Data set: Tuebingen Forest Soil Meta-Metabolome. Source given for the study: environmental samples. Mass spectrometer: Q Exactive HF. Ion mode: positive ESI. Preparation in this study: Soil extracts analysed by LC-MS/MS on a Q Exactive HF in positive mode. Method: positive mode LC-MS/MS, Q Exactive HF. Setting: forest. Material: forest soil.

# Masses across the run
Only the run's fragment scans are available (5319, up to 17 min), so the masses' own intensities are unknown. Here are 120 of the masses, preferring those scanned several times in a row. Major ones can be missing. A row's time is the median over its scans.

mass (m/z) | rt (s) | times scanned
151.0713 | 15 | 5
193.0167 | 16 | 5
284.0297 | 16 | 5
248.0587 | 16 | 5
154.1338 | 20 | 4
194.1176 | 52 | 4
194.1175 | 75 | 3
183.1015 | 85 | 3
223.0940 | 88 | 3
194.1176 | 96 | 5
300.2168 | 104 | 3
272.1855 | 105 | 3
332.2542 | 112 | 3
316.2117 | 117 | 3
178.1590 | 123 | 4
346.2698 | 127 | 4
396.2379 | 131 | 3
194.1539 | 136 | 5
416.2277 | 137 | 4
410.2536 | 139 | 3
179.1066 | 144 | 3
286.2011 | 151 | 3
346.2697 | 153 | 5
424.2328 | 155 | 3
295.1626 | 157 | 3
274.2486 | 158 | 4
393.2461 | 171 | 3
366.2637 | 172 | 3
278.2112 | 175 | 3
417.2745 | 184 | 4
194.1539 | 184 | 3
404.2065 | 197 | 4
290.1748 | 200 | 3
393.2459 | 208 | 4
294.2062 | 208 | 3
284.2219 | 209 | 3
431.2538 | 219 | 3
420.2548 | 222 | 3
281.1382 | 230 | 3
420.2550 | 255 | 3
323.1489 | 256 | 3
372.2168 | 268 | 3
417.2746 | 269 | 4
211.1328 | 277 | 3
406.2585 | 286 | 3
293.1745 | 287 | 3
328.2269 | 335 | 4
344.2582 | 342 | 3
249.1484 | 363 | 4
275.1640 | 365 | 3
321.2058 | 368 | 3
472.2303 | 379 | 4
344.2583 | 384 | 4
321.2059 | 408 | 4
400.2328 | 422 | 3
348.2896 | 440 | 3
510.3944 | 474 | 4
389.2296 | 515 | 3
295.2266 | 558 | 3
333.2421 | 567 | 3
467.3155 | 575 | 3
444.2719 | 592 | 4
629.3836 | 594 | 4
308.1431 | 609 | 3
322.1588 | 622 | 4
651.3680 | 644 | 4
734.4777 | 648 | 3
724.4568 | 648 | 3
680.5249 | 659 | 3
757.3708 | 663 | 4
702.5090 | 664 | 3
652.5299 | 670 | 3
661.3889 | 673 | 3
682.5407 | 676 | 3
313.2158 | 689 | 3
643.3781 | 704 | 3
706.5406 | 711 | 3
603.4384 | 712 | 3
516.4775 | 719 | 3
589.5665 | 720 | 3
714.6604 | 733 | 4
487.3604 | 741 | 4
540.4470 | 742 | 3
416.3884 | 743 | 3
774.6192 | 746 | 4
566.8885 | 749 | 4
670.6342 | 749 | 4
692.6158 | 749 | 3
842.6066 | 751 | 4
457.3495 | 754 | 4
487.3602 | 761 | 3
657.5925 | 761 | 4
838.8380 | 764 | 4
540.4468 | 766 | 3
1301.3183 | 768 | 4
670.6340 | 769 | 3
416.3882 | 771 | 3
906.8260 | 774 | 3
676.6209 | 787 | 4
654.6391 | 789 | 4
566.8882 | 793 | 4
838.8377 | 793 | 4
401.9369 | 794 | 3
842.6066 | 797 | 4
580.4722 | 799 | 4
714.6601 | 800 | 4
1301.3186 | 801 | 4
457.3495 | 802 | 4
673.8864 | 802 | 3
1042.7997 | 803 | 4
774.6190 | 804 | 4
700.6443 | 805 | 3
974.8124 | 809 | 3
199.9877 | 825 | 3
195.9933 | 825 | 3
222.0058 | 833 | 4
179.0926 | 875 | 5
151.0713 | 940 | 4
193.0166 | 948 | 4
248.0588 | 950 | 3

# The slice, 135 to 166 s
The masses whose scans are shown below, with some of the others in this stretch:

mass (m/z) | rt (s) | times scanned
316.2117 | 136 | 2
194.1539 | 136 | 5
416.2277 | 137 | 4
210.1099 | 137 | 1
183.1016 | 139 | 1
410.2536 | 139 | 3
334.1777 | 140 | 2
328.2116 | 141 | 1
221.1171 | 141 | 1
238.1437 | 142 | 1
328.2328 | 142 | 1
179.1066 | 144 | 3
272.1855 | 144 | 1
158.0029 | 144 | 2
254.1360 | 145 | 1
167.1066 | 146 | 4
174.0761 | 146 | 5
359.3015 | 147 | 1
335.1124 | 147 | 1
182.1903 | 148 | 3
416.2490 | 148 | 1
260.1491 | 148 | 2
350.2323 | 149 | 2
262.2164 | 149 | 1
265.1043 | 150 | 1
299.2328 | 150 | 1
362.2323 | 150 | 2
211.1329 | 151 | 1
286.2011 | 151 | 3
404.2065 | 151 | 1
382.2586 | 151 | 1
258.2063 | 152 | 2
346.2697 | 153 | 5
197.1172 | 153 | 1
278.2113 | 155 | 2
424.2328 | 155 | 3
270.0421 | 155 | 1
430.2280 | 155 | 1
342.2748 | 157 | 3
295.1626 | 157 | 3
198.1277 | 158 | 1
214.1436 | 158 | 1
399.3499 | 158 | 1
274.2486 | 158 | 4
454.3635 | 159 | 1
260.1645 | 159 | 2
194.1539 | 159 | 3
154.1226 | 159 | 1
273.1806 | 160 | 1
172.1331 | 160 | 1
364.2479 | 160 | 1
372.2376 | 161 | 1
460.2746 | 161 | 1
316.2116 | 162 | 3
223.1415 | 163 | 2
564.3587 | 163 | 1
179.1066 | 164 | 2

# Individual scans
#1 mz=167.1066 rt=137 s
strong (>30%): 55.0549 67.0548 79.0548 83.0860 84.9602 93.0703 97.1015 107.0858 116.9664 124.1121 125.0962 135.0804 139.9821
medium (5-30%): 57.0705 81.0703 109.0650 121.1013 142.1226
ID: The ion is C10H15O2+. (p = 0.99).
Peak formulas, by exact mass: 135.0804 = C9H11O+; 125.0962 = C8H13O+; 109.0650 = C7H9O+; 107.0858 = C8H11+; 97.1015 = C7H13+; 93.0703 = C7H9+; 83.0860 = C6H11+; 81.0703 = C6H9+; 79.0548 = C6H7+; 67.0548 = C5H7+; 57.0705 = C4H9+; 55.0549 = C4H7+

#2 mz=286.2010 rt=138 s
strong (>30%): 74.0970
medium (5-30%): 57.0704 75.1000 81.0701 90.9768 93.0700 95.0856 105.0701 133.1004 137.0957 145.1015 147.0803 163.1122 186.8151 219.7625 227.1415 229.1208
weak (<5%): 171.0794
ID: The ion is C15H28NO4+. (p = 1.00).
Peak formulas, by exact mass: 147.0803 = C10H11O+; 137.0957 = C9H13O+; 105.0701 = C8H9+; 95.0856 = C7H11+; 93.0700 = C7H9+; 81.0701 = C6H9+; 57.0704 = C4H9+

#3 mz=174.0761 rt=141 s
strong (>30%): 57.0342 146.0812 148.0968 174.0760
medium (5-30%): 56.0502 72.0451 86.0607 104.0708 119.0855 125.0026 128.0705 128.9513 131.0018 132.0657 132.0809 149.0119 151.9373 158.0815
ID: The ion is C7H12NO4+. (p = 0.98).
Peak formulas, by exact mass: 174.0760 = C7H12NO4+ (precursor); 146.0812 = C6H12NO3+; 132.0657 = C5H10NO3+; 128.0705 = C6H10NO2+; 104.0708 = C4H10NO2+; 86.0607 = C4H8NO+; 72.0451 = C3H6NO+; 57.0342 = C3H5O+; 56.0502 = C3H6N+

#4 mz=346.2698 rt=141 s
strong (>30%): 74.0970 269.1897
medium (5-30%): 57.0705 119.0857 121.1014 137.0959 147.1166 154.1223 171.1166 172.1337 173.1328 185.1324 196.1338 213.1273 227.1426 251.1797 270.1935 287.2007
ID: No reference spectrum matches. Formula: undetermined. By mass alone: 172.1337 C9H18NO2+, 137.0959 C9H13O+, 119.0857 C9H11+, 74.0970 C4H12N+.

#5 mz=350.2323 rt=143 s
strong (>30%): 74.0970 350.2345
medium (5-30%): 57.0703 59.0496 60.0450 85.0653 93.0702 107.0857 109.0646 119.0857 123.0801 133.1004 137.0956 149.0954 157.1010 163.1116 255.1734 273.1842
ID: The ion is C20H32NO4+. (p = 1.00).
Peak formulas, by exact mass: 350.2345 = C20H32NO4+ (precursor); 163.1116 = C11H15O+; 157.1010 = C12H13+; 137.0956 = C9H13O+; 123.0801 = C8H11O+; 119.0857 = C9H11+; 109.0646 = C7H9O+; 107.0857 = C8H11+; 93.0702 = C7H9+; 85.0653 = C5H9O+; 59.0496 = C3H7O+; 57.0703 = C4H9+

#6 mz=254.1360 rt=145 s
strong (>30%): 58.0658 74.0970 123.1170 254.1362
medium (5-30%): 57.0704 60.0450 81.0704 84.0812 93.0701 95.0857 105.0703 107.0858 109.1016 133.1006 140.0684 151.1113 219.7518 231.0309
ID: Tentative composition C11H21NNaO4+. This ion alone may not settle the call. (p = 0.64).
Peak formulas, by exact mass: 254.1362 = C11H21NNaO4+ (precursor); 151.1113 = C10H15O+; 140.0684 = C5H11NNaO2+; 109.1016 = C8H13+; 107.0858 = C8H11+; 105.0703 = C8H9+; 95.0857 = C7H11+; 93.0701 = C7H9+; 84.0812 = C5H10N+; 81.0704 = C6H9+; 74.0970 = C4H12N+; 60.0450 = C2H6NO+; 58.0658 = C3H8N+; 57.0704 = C4H9+

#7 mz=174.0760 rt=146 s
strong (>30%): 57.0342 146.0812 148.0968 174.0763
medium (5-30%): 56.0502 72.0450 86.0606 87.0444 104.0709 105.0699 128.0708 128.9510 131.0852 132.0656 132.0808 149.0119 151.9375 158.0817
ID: The ion is C7H12NO4+. (p = 0.98).
Peak formulas, by exact mass: 174.0763 = C7H12NO4+ (precursor); 146.0812 = C6H12NO3+; 132.0656 = C5H10NO3+; 128.0708 = C6H10NO2+; 104.0709 = C4H10NO2+; 87.0444 = C4H7O2+; 86.0606 = C4H8NO+; 72.0450 = C3H6NO+; 57.0342 = C3H5O+; 56.0502 = C3H6N+

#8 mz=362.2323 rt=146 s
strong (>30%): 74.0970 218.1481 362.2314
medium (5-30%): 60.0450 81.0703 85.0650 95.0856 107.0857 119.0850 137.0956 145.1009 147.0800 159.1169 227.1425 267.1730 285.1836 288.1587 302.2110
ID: The ion is C21H32NO4+. (p = 0.99).
Peak formulas, by exact mass: 362.2314 = C21H32NO4+ (precursor); 302.2110 = C19H28NO2+; 227.1425 = C16H19O+; 147.0800 = C10H11O+; 137.0956 = C9H13O+; 119.0850 = C9H11+; 107.0857 = C8H11+; 95.0856 = C7H11+; 85.0650 = C5H9O+; 81.0703 = C6H9+; 74.0970 = C4H12N+; 60.0450 = C2H6NO+

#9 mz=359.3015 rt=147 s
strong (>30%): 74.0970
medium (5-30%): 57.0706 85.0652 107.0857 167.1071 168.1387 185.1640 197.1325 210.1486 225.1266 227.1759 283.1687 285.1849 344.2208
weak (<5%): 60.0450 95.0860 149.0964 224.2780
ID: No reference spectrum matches. Ranked ion formulas (unconfirmed): C18H39N4O3+ 0.12. By mass alone: 168.1387 C10H18NO+, 107.0857 C8H11+, 85.0652 C5H9O+, 74.0970 C4H12N+.

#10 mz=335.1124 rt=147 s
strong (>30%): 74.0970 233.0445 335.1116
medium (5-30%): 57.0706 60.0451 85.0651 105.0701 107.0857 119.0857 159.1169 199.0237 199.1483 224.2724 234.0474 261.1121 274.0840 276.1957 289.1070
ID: Tentative composition C17H19O7+. (p = 0.58).
Peak formulas, by exact mass: 335.1116 = C17H19O7+ (precursor); 289.1070 = C16H17O5+; 274.0840 = C15H14O5+•; 261.1121 = C15H17O4+; 233.0445 = C12H9O5+; 199.0237 = C8H7O6+; 119.0857 = C9H11+; 107.0857 = C8H11+; 105.0701 = C8H9+; 85.0651 = C5H9O+; 57.0706 = C4H9+

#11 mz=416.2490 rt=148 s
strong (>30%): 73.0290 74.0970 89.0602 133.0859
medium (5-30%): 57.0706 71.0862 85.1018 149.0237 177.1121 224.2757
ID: Tentative composition C17H38NO10+. (p = 0.52).
Peak formulas, by exact mass: 177.1121 = C8H17O4+; 149.0237 = C8H5O3+; 89.0602 = C4H9O2+; 85.1018 = C6H13+; 73.0290 = C3H5O2+; 71.0862 = C5H11+; 57.0706 = C4H9+

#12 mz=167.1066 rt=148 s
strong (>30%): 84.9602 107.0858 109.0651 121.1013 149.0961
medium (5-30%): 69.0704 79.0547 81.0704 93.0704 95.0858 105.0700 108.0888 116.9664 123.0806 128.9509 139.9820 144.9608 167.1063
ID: The ion is C10H15O2+. (p = 1.00).
Peak formulas, by exact mass: 167.1063 = C10H15O2+ (precursor); 123.0806 = C8H11O+; 109.0651 = C7H9O+; 107.0858 = C8H11+; 105.0700 = C8H9+; 95.0858 = C7H11+; 93.0704 = C7H9+; 81.0704 = C6H9+; 79.0547 = C6H7+; 69.0704 = C5H9+

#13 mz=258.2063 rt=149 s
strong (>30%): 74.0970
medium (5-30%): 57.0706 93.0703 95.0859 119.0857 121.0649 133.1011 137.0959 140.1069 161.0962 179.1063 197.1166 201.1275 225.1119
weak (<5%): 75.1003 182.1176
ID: Tentative composition C14H28NO3+. (p = 0.79).
Peak formulas, by exact mass: 137.0959 = C9H13O+; 121.0649 = C8H9O+; 119.0857 = C9H11+; 95.0859 = C7H11+; 93.0703 = C7H9+; 57.0706 = C4H9+

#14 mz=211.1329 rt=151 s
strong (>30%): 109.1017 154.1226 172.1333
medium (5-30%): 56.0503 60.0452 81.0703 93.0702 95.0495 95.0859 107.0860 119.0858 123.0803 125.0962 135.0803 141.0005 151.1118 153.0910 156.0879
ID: C12H19O3+; most likely C12H18O3 as [M+H]+. No structure assigned. (p = 0.81).
Peak formulas, by exact mass: 153.0910 = C9H13O2+; 151.1118 = C10H15O+; 135.0803 = C9H11O+; 125.0962 = C8H13O+; 123.0803 = C8H11O+; 119.0858 = C9H11+; 109.1017 = C8H13+; 107.0860 = C8H11+; 95.0859 = C7H11+; 95.0495 = C6H7O+; 93.0702 = C7H9+; 81.0703 = C6H9+

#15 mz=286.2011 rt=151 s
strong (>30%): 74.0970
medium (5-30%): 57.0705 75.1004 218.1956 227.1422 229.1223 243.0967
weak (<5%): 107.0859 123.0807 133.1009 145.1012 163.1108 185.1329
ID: The ion is C15H28NO4+. (p = 0.91).
Peak formulas, by exact mass: 185.1329 = C14H17+; 123.0807 = C8H11O+; 107.0859 = C8H11+; 74.0970 = C4H12N+; 57.0705 = C4H9+

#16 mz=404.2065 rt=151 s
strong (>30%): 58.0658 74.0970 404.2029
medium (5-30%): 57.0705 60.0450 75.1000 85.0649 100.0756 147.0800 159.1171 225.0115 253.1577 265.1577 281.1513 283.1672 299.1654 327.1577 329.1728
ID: Tentative composition C22H30NO6+. This ion alone may not settle the call. (p = 0.73).
Peak formulas, by exact mass: 404.2029 = C22H30NO6+ (precursor); 299.1654 = C19H23O3+; 147.0800 = C10H11O+; 100.0756 = C5H10NO+; 85.0649 = C5H9O+; 74.0970 = C4H12N+; 60.0450 = C2H6NO+; 58.0658 = C3H8N+; 57.0705 = C4H9+

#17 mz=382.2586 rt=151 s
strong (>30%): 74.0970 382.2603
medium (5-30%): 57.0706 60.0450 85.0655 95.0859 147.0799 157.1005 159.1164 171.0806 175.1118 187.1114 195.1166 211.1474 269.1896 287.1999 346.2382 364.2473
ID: The ion is C21H36NO5+. (p = 0.97).
Peak formulas, by exact mass: 382.2603 = C21H36NO5+ (precursor); 346.2382 = C21H32NO3+; 269.1896 = C19H25O+; 195.1166 = C15H15+; 187.1114 = C13H15O+; 175.1118 = C12H15O+; 171.0806 = C12H11O+; 157.1005 = C12H13+; 147.0799 = C10H11O+; 95.0859 = C7H11+; 85.0655 = C5H9O+; 74.0970 = C4H12N+; 60.0450 = C2H6NO+; 57.0706 = C4H9+

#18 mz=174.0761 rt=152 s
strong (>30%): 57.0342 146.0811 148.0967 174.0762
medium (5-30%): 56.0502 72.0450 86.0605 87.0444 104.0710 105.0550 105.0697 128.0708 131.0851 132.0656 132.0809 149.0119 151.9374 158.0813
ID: The ion is C7H12NO4+. (p = 0.98).
Peak formulas, by exact mass: 174.0762 = C7H12NO4+ (precursor); 146.0811 = C6H12NO3+; 132.0656 = C5H10NO3+; 128.0708 = C6H10NO2+; 105.0550 = C4H9O3+; 104.0710 = C4H10NO2+; 87.0444 = C4H7O2+; 86.0605 = C4H8NO+; 72.0450 = C3H6NO+; 57.0342 = C3H5O+; 56.0502 = C3H6N+

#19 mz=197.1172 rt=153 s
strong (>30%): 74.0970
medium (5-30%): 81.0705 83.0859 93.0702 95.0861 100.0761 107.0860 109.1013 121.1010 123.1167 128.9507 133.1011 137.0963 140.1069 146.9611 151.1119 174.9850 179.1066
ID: The ion is C11H17O3+. Some main peaks are unassigned, so the spectrum may be mixed.

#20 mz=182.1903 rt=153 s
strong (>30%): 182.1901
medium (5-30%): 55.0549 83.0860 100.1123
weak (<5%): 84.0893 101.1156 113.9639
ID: The ion is C12H24N+. (p = 1.00). Class: Organonitrogen compounds.
Peak formulas, by exact mass: 182.1901 = C12H24N+ (precursor); 100.1123 = C6H14N+; 83.0860 = C6H11+; 55.0549 = C4H7+

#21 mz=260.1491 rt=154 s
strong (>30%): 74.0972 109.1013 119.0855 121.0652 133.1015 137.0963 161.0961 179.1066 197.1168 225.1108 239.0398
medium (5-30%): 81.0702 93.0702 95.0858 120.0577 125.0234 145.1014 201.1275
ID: Tentative composition C12H22NO5+. (p = 0.79).
Peak formulas, by exact mass: 197.1168 = C11H17O3+; 179.1066 = C11H15O2+; 161.0961 = C11H13O+; 137.0963 = C9H13O+; 125.0234 = C6H5O3+; 121.0652 = C8H9O+; 120.0577 = C8H8O+•; 119.0855 = C9H11+; 109.1013 = C8H13+; 95.0858 = C7H11+; 93.0702 = C7H9+; 81.0702 = C6H9+

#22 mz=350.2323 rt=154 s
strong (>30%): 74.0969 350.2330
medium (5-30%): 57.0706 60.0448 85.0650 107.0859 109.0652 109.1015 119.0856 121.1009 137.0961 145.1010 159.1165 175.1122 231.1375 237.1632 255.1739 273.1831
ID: The ion is C20H32NO4+. (p = 1.00).
Peak formulas, by exact mass: 350.2330 = C20H32NO4+ (precursor); 255.1739 = C18H23O+; 237.1632 = C18H21+; 231.1375 = C15H19O2+; 175.1122 = C12H15O+; 137.0961 = C9H13O+; 119.0856 = C9H11+; 109.1015 = C8H13+; 109.0652 = C7H9O+; 107.0859 = C8H11+; 85.0650 = C5H9O+; 57.0706 = C4H9+

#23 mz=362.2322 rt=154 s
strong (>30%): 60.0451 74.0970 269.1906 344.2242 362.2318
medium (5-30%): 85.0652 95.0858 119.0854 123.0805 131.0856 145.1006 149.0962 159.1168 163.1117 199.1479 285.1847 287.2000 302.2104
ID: The ion is C21H32NO4+. (p = 0.99).
Peak formulas, by exact mass: 362.2318 = C21H32NO4+ (precursor); 285.1847 = C19H25O2+; 269.1906 = C19H25O+; 199.1479 = C15H19+; 163.1117 = C11H15O+; 123.0805 = C8H11O+; 119.0854 = C9H11+; 95.0858 = C7H11+; 85.0652 = C5H9O+; 74.0970 = C4H12N+; 60.0451 = C2H6NO+

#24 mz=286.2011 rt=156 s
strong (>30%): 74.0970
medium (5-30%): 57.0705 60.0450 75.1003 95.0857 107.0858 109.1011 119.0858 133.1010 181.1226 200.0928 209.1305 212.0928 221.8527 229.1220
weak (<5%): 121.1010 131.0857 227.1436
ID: The ion is C15H28NO4+. (p = 1.00).
Peak formulas, by exact mass: 200.0928 = C9H14NO4+; 181.1226 = C11H17O2+; 119.0858 = C9H11+; 109.1011 = C8H13+; 107.0858 = C8H11+; 95.0857 = C7H11+; 57.0705 = C4H9+

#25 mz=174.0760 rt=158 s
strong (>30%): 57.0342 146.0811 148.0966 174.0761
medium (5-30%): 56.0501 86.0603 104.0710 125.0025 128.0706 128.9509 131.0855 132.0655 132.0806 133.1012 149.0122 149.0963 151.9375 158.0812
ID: The ion is C7H12NO4+. (p = 0.98).
Peak formulas, by exact mass: 174.0761 = C7H12NO4+ (precursor); 146.0811 = C6H12NO3+; 132.0655 = C5H10NO3+; 128.0706 = C6H10NO2+; 104.0710 = C4H10NO2+; 86.0603 = C4H8NO+; 57.0342 = C3H5O+; 56.0501 = C3H6N+

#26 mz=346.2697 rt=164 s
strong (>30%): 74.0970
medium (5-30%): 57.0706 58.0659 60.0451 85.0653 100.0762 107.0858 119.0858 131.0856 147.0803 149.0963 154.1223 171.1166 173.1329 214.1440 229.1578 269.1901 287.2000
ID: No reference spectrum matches. Ranked ion formulas (unconfirmed): C17H36N3O4+ 0.08. By mass alone: 119.0858 C9H11+, 107.0858 C8H11+, 100.0762 C5H10NO+, 85.0653 C5H9O+.

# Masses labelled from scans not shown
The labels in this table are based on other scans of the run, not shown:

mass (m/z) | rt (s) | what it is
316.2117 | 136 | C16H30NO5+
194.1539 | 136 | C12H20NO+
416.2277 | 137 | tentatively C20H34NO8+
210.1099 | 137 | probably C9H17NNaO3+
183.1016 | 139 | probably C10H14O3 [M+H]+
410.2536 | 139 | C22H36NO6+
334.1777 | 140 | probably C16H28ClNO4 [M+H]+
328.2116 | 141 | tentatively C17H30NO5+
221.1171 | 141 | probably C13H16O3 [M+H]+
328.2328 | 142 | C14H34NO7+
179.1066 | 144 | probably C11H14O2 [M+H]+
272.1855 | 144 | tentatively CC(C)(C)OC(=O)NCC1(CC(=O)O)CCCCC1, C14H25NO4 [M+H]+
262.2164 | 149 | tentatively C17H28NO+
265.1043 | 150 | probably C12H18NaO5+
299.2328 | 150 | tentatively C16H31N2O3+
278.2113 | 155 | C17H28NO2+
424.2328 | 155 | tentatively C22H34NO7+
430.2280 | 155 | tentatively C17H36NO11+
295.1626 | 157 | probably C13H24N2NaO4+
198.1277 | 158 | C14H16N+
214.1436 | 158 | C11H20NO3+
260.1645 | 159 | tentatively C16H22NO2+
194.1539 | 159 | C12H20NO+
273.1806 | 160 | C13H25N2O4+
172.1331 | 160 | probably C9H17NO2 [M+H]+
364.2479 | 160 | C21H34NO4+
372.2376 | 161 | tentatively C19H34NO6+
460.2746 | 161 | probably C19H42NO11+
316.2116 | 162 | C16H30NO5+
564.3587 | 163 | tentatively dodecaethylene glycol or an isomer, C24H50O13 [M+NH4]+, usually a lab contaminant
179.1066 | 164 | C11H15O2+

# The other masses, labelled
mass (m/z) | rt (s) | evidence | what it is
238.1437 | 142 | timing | probably [M+NH4]+ of the molecule that gives 221.1171 (C13H16O3)
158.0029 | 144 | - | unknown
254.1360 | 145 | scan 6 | tentatively C11H21NNaO4+
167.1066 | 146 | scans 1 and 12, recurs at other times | C10H15O2+ (perhaps background, or a peak's tail)
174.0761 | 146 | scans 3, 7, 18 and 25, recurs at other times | C7H12NO4+ (perhaps background, or a peak's tail)
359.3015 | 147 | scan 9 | unknown
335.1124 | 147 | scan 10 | tentatively C17H19O7+
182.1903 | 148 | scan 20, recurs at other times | C12H24N+ (perhaps background, or a peak's tail)
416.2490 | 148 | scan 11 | tentatively C17H38NO10+
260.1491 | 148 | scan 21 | tentatively C12H22NO5+
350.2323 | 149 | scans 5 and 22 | C20H32NO4+
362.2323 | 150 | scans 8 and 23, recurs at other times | C21H32NO4+ (perhaps background, or a peak's tail)
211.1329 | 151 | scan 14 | probably C12H18O3 [M+H]+
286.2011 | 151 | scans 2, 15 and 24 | C15H28NO4+
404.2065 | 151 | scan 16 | tentatively C22H30NO6+
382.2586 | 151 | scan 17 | C21H36NO5+
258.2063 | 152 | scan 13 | tentatively C14H28NO3+
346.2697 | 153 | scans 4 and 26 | unknown
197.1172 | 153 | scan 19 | probably C11H17O3+ (the spectrum may be mixed)
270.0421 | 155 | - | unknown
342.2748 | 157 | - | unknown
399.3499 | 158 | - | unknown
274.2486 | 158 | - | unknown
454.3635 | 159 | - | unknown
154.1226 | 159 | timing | probably [M+H-H2O]+ of the molecule that gives 172.1331 (C9H17NO2)
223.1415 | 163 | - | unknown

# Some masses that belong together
- At 141 s, 2 masses probably come from one molecule, C13H16O3: 221.1171 [M+H]+ and 238.1437 [M+NH4]+.
- At 160 s, 2 masses probably come from one molecule, C9H17NO2: 172.1331 [M+H]+ and 154.1226 [M+H-H2O]+.